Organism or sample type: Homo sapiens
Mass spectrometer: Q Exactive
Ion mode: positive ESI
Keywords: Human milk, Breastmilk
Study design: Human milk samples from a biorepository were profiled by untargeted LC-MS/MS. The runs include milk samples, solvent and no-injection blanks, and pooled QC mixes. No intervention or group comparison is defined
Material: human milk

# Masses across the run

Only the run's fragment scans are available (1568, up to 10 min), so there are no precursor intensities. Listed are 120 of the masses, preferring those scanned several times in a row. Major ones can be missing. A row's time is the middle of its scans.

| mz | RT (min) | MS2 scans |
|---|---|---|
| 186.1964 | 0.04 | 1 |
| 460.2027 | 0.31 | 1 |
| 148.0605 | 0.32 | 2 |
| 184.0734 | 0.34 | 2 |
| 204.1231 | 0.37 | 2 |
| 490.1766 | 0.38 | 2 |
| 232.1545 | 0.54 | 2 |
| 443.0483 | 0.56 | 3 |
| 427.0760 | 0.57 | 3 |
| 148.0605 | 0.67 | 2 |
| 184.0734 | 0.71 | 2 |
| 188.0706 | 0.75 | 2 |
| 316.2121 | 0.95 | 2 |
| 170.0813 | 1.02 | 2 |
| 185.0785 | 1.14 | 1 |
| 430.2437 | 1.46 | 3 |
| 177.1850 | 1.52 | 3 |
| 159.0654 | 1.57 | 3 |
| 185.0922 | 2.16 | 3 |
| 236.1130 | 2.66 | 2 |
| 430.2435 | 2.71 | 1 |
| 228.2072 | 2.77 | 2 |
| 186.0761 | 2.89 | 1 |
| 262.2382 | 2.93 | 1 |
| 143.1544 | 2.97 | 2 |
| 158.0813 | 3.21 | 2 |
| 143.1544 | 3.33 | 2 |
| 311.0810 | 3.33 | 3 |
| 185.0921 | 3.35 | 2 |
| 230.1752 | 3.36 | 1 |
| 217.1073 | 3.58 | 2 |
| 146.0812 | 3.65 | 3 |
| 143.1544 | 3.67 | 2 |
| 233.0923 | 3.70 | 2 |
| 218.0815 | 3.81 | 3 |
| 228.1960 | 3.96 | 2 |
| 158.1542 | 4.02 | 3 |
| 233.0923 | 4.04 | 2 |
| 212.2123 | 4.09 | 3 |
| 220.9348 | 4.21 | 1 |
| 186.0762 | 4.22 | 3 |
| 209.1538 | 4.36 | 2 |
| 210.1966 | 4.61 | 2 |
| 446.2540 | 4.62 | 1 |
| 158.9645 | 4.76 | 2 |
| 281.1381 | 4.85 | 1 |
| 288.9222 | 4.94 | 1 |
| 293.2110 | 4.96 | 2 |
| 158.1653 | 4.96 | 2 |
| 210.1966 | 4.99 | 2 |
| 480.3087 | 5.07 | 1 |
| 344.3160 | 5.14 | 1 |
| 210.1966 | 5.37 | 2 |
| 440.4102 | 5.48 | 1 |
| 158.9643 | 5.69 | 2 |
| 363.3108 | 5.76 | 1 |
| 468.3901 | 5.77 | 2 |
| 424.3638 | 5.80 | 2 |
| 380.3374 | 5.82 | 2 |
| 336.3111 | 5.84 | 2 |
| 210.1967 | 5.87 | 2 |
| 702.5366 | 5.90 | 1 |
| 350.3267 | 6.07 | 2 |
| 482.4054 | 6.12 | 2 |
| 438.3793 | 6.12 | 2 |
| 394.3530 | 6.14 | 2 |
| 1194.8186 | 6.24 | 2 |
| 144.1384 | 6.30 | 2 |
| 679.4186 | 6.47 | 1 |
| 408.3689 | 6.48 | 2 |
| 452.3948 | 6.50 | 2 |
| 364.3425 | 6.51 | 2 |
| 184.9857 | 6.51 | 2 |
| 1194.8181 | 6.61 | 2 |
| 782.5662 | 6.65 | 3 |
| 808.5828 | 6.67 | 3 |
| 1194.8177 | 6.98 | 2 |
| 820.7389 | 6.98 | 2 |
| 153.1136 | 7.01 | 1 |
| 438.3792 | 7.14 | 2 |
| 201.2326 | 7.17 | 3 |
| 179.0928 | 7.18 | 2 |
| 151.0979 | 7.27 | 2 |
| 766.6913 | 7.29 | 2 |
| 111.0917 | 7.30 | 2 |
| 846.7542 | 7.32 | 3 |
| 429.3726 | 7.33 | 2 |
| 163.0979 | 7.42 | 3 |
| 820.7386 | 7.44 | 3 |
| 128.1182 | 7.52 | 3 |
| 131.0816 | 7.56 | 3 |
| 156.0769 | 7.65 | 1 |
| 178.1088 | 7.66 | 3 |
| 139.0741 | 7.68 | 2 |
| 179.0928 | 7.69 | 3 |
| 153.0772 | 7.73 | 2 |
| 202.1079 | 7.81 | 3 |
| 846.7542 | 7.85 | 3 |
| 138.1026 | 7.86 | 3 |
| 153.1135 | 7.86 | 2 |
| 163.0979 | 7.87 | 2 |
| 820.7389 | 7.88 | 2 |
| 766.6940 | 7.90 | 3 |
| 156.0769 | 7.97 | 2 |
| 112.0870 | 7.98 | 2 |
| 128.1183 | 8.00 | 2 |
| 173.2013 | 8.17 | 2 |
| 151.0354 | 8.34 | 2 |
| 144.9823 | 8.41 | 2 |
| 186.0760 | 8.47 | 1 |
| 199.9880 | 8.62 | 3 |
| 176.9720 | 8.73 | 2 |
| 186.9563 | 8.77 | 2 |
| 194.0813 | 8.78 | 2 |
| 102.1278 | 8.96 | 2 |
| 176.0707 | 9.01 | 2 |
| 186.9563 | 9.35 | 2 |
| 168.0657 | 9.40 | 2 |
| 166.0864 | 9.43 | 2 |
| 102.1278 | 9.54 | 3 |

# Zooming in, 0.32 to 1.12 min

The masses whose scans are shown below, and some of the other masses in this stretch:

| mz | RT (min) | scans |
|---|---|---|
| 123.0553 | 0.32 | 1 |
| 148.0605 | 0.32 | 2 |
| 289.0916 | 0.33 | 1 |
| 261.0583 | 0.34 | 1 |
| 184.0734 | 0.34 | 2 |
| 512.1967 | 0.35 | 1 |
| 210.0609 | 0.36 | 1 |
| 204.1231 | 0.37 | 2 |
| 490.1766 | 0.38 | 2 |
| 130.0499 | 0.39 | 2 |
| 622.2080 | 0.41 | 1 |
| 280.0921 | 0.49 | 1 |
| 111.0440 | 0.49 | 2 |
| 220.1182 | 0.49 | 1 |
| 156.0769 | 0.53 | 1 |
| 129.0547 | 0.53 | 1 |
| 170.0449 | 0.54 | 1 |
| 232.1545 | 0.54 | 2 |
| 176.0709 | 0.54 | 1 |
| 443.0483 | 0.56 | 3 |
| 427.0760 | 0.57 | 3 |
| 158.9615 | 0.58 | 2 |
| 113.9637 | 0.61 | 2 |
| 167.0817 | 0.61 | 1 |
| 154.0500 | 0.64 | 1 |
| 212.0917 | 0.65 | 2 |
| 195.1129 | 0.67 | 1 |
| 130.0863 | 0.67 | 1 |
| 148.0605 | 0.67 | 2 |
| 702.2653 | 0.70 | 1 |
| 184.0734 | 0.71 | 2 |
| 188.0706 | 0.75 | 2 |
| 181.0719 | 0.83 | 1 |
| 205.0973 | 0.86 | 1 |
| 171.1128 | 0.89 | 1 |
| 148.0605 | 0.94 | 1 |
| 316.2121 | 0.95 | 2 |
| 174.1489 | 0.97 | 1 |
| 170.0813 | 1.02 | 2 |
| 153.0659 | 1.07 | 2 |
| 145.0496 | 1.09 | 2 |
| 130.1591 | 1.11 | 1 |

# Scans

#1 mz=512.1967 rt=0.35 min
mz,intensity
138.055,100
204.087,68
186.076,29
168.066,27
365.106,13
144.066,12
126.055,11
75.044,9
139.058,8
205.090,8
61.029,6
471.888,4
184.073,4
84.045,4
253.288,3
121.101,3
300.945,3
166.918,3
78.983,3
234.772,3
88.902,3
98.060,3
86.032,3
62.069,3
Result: Tentatively globo-H, CC(=O)NC1C(O)OC(CO)C(O)C1OC1OC(CO)C(O)C(O)C1OC1OC(C)C(O)C(O)C1O or a related isomer (C20H35NO15, [M+H-H2O]+). Class: Organooxygen compounds.
Ranked candidates for C20H35NO15 [M+H-H2O]+:
globo-H, CC(=O)NC1C(O)OC(CO)C(O)C1OC1OC(CO)C(O)C(O)C1OC1OC(C)C(O)C(O)C1O: 31%
Glycan Le-X Trisaccharide, CC(=O)NC1C(O)OC(CO)C(OC2OC(CO)C(O)C(O)C2O)C1OC1OC(C)C(O)C(O)C1O: 8%
Glycan Le-A Trisaccharide, CC(=O)NC1C(O)OC(CO)C(OC2OC(C)C(O)C(O)C2O)C1OC1OC(CO)C(O)C(O)C1O: 6%
none of these: 55%
Annotated peaks:
61.029 = C2H5O2+
75.044 = C3H7O2+
126.055 = C6H8NO2+
138.055 = C7H8NO2+
144.066 = C6H10NO3+
168.066 = C8H10NO3+
186.076 = C8H12NO4+
204.087 = C8H14NO5+

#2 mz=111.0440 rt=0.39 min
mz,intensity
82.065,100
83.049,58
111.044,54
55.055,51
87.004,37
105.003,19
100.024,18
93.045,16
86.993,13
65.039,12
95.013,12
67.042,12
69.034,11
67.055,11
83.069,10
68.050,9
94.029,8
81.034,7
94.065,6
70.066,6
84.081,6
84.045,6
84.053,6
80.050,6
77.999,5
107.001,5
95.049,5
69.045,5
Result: Likely formula C6H6O2 ([M+H]+, ion C6H7O2+).

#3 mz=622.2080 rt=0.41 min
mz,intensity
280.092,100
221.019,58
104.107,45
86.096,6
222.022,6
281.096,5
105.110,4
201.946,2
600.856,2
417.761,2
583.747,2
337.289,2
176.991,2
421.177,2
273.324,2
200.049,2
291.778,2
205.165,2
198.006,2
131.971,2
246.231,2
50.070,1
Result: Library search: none. Formula: undetermined. By mass alone: 104.107 C5H14NO+, 86.096 C5H12N+. Possible markers: 104.107 (choline).

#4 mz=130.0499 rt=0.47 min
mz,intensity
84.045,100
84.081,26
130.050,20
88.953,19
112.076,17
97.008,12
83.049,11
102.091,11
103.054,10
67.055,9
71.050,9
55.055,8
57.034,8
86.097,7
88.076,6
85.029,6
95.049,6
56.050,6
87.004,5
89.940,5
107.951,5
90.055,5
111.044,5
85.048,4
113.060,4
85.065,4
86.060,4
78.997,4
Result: Likely formula C5H7NO3 ([M+H]+, ion C5H8NO3+).

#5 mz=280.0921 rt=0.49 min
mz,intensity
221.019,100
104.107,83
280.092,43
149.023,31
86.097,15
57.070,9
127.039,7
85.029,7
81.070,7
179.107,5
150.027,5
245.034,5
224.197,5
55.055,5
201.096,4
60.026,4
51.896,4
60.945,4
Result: Likely Glycero-3-phosphocholine, C[N+](C)(C)CCOP(=O)([O-])OCC(O)CO (C8H20NO6P, [M+Na]+).
Ranked candidates for C8H20NO6P [M+Na]+:
Glycero-3-phosphocholine, C[N+](C)(C)CCOP(=O)([O-])OCC(O)CO: 89%
beta-glycerylphosphocholine, C[N+](C)(C)CCOP(=O)([O-])OC(CO)CO: 4%
none of these: 7%
Annotated peaks:
55.055 = C4H7+
57.070 = C4H9+
81.070 = C6H9+
85.029 = C4H5O2+
86.097 = C5H12N+
104.107 = C5H14NO+ choline
127.039 = C6H7O3+
221.019 = C5H11NaO6P+ from *CCOP(=O)([O-])OCC(O)CO
280.092 = C8H20NNaO6P+ precursor

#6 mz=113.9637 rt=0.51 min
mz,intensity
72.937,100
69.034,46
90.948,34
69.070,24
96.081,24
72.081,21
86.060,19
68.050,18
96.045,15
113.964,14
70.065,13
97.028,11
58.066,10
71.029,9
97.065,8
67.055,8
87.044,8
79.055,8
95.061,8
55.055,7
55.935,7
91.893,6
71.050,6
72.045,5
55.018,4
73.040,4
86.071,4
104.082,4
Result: Reads as iron adduct ion (FeC2H4NO+). A better scan would help confirm this.

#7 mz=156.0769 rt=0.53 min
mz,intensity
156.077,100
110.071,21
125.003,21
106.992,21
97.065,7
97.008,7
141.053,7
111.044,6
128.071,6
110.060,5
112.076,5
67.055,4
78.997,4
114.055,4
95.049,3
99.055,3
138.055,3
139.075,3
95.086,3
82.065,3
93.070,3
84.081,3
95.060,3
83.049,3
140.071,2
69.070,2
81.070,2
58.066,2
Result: Likely formula C6H9N3O2 ([M+H]+, ion C6H10N3O2+).

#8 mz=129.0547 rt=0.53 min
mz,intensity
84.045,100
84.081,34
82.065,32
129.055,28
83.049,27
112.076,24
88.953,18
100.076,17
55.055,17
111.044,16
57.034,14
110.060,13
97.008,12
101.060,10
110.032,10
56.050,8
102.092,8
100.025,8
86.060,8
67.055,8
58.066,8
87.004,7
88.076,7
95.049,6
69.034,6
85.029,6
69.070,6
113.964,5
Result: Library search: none. Formula: undetermined. Neutral losses: H2O to 111.044, CO to 101.060, CH2O2 to 83.049, C2H2O3 to 55.055. By mass alone: 111.044 C6H7O2+, 101.060 C5H9O2+, 95.049 C6H7O+, 85.029 C4H5O2+, 84.045 C4H6NO+, 83.049 C5H7O+, 69.070 C5H9+, 69.034 C4H5O+, 67.055 C5H7+. Possible markers: 84.045 (glutamate or glutamine fragment).

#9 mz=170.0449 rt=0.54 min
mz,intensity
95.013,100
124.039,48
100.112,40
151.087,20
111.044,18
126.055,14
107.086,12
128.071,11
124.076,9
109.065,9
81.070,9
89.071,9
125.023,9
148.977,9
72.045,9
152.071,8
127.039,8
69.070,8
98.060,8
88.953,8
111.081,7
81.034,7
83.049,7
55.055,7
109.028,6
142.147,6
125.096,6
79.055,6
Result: Likely N-(2-furoyl)glycine, O=C(O)CNC(=O)c1ccco1 or a close isomer (C7H7NO4, [M+H]+).
Ranked candidates for C7H7NO4 [M+H]+:
N-(2-furoyl)glycine, O=C(O)CNC(=O)c1ccco1: 48%
none of these: 52%
Annotated peaks:
55.055 = C4H7+
72.045 = C3H6NO+
79.055 = C6H7+
81.034 = C5H5O+
83.049 = C5H7O+
95.013 = C5H3O2+
98.060 = C5H8NO+
109.028 = C6H5O2+
111.044 = C6H7O2+
124.039 = C6H6NO2+
125.023 = C6H5O3+
126.055 = C6H8NO2+
127.039 = C6H7O3+

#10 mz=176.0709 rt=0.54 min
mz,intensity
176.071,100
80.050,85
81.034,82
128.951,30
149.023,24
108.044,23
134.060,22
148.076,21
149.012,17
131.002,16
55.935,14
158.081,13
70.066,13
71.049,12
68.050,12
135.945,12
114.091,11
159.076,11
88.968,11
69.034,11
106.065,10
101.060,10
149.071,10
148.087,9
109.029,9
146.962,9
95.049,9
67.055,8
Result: Likely formula C10H9NO2 ([M+H]+, ion C10H10NO2+).
Ranked candidates for C10H9NO2 [M+H]+:
O=Cc1cccn1Cc1ccco1: 13%
none of these: 87%
Annotated peaks:
67.055 = C5H7+
68.050 = C4H6N+
69.034 = C4H5O+
71.049 = C4H7O+
80.050 = C5H6N+
81.034 = C5H5O+
95.049 = C6H7O+
106.065 = C7H8N+
108.044 = C6H6NO+
109.029 = C6H5O2+
134.060 = C8H8NO+
148.076 = C9H10NO+
176.071 = C10H10NO2+ precursor

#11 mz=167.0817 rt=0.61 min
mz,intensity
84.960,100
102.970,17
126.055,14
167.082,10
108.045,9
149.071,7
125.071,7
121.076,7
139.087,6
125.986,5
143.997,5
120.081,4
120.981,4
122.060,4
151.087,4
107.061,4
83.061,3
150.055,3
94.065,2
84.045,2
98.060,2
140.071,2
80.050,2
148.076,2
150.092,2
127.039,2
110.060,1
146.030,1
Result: Likely formula C8H10N2O2 ([M+H]+, ion C8H11N2O2+). Much of the strong signal is not assigned to this ion.

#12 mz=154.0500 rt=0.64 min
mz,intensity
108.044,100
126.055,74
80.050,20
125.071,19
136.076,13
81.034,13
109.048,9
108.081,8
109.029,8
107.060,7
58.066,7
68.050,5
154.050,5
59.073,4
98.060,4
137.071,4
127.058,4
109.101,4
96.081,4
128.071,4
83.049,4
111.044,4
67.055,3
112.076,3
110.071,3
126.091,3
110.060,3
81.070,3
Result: Likely formula C7H7NO3 ([M+H]+, ion C7H8NO3+).
Annotated peaks:
68.050 = C4H6N+
80.050 = C5H6N+
81.034 = C5H5O+
98.060 = C5H8NO+
108.044 = C6H6NO+
109.029 = C6H5O2+
126.055 = C6H8NO2+
154.050 = C7H8NO3+ precursor

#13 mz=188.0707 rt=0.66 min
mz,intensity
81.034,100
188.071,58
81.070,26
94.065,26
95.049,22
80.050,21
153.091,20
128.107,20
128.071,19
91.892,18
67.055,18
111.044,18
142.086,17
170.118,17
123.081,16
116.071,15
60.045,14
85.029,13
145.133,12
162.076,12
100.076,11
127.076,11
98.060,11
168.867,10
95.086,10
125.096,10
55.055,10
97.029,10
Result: Ion formula C11H10NO2+; adduct and structure open.

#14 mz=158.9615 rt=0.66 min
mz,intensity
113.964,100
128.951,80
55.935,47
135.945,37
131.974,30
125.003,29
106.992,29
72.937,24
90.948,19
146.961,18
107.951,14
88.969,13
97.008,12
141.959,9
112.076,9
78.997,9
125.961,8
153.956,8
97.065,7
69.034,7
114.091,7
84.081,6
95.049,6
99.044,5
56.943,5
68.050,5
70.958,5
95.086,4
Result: Reads as salt cluster ion.

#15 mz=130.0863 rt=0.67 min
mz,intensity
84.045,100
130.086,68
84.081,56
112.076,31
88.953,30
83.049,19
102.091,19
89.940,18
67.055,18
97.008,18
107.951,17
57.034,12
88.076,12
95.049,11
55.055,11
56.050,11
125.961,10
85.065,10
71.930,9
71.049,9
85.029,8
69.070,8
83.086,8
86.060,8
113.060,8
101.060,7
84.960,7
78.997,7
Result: Likely formula C6H11NO2 ([M+H]+, ion C6H12NO2+).
Ranked candidates for C6H11NO2 [M+H]+:
vigabatrin, C=CC(N)CCC(=O)O: 16%
2-imino-3-methylpentanoic acid, CCC(C)C(=N)C(=O)O: 6%
2-iminohexanoic acid, CCCCC(=N)C(=O)O: 5%
3-amino-2-oxohexanal, CCCC(N)C(=O)C=O: 4%
none of these: 69%
Annotated peaks:
55.055 = C4H7+
56.050 = C3H6N+
57.034 = C3H5O+
67.055 = C5H7+
69.070 = C5H9+
71.049 = C4H7O+
83.049 = C5H7O+
84.045 = C4H6NO+
84.081 = C5H10N+
85.029 = C4H5O2+
85.065 = C5H9O+
86.060 = C4H8NO+
88.076 = C4H10NO+
95.049 = C6H7O+
101.060 = C5H9O2+
102.091 = C5H12NO+
112.076 = C6H10NO+
113.060 = C6H9O2+
130.086 = C6H12NO2+ precursor

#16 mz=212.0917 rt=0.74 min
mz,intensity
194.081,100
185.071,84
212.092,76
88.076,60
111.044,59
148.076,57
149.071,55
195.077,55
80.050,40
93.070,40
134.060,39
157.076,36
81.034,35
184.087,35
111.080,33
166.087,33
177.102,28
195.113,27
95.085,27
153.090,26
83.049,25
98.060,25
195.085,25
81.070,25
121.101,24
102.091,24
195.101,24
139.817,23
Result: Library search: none. Formula: undetermined. Neutral losses: H2O to 194.081, CH2O2 to 166.087, CH2O2 + H2O to 148.076, C5H8O4 to 80.050. By mass alone: 166.087 C9H12NO2+, 157.076 C10H9N2+, 111.080 C7H11O+, 111.044 C6H7O2+, 102.091 C5H12NO+, 98.060 C5H8NO+, 95.085 C7H11+, 93.070 C7H9+, 88.076 C4H10NO+, 83.049 C5H7O+, 81.070 C6H9+, 81.034 C5H5O+, 80.050 C5H6N+.

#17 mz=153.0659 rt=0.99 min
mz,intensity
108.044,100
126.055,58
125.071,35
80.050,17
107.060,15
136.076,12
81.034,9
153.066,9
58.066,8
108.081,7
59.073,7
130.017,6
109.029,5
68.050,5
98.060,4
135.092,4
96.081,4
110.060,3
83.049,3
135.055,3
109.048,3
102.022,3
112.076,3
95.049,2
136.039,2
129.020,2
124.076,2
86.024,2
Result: Likely formula C7H8N2O2 ([M+H]+, ion C7H9N2O2+).
Annotated peaks:
68.050 = C4H6N+
80.050 = C5H6N+
81.034 = C5H5O+
98.060 = C5H8NO+
107.060 = C6H7N2+
108.044 = C6H6NO+
109.029 = C6H5O2+
125.071 = C6H9N2O+
126.055 = C6H8NO2+
153.066 = C7H9N2O2+ precursor

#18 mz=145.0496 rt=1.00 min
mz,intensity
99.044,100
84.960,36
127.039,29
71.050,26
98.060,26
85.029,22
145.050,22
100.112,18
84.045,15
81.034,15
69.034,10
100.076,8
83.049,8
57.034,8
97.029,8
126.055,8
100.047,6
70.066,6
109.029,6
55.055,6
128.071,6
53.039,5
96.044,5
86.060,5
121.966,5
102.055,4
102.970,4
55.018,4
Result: Ion formula C6H9O4+; adduct and structure open.
Annotated peaks:
53.039 = C4H5+
55.055 = C4H7+
57.034 = C3H5O+
69.034 = C4H5O+
71.050 = C4H7O+
81.034 = C5H5O+
83.049 = C5H7O+
85.029 = C4H5O2+
97.029 = C5H5O2+
99.044 = C5H7O2+
109.029 = C6H5O2+
127.039 = C6H7O3+
145.050 = C6H9O4+ precursor

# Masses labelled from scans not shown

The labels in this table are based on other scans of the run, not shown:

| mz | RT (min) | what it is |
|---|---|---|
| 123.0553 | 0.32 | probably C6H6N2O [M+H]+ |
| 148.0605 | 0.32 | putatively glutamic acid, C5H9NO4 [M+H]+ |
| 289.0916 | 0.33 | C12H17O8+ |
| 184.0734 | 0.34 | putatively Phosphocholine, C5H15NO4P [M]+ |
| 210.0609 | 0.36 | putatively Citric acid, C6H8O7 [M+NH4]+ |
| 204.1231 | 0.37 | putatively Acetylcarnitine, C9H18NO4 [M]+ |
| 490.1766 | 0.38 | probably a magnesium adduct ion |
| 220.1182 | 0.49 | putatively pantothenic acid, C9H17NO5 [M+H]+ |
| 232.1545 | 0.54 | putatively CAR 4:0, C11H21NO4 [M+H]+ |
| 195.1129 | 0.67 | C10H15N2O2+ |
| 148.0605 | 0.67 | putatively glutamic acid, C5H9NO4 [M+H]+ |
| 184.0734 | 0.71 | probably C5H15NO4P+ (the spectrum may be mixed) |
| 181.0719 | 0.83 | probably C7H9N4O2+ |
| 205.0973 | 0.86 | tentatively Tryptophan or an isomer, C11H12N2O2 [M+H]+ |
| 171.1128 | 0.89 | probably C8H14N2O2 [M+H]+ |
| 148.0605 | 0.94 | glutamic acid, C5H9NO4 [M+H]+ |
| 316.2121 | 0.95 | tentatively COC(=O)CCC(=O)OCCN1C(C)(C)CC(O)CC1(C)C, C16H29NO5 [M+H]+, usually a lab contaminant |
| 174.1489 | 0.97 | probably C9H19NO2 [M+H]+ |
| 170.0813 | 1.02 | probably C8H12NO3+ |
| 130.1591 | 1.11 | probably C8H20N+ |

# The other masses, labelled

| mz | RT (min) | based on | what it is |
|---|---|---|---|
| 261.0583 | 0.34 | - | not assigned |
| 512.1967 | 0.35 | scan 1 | tentatively globo-H or an isomer, C20H35NO15 [M+H-H2O]+ |
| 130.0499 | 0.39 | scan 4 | probably C5H7NO3 [M+H]+ |
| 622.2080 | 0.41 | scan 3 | not assigned |
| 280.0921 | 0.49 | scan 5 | likely Glycero-3-phosphocholine, C8H20NO6P [M+Na]+ |
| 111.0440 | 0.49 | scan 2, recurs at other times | probably C6H6O2 [M+H]+ (perhaps background, or a peak's tail) |
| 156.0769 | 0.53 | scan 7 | probably C6H9N3O2 [M+H]+ |
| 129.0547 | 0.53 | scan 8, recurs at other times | not assigned (perhaps background, or a peak's tail) |
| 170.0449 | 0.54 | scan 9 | likely N-(2-furoyl)glycine or an isomer, C7H7NO4 [M+H]+ |
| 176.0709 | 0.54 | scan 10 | probably C10H9NO2 [M+H]+ |
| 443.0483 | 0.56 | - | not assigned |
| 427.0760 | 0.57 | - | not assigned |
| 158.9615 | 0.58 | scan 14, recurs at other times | probably a salt cluster ion (perhaps background, or a peak's tail) |
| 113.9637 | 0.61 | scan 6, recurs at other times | probably an iron adduct ion (perhaps background, or a peak's tail) |
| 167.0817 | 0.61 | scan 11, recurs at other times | probably C8H10N2O2 [M+H]+ (the spectrum may be mixed) (perhaps background, or a peak's tail) |
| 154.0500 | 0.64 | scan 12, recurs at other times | probably C7H7NO3 [M+H]+ (perhaps background, or a peak's tail) |
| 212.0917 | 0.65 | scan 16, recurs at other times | not assigned (perhaps background, or a peak's tail) |
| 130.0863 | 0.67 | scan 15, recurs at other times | probably C6H11NO2 [M+H]+ (perhaps background, or a peak's tail) |
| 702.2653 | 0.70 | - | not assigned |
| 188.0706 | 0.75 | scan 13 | probably C11H10NO2+ |
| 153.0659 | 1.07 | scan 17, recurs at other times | probably C7H8N2O2 [M+H]+ (perhaps background, or a peak's tail) |
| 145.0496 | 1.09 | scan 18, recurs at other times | C6H9O4+ (perhaps background, or a peak's tail) |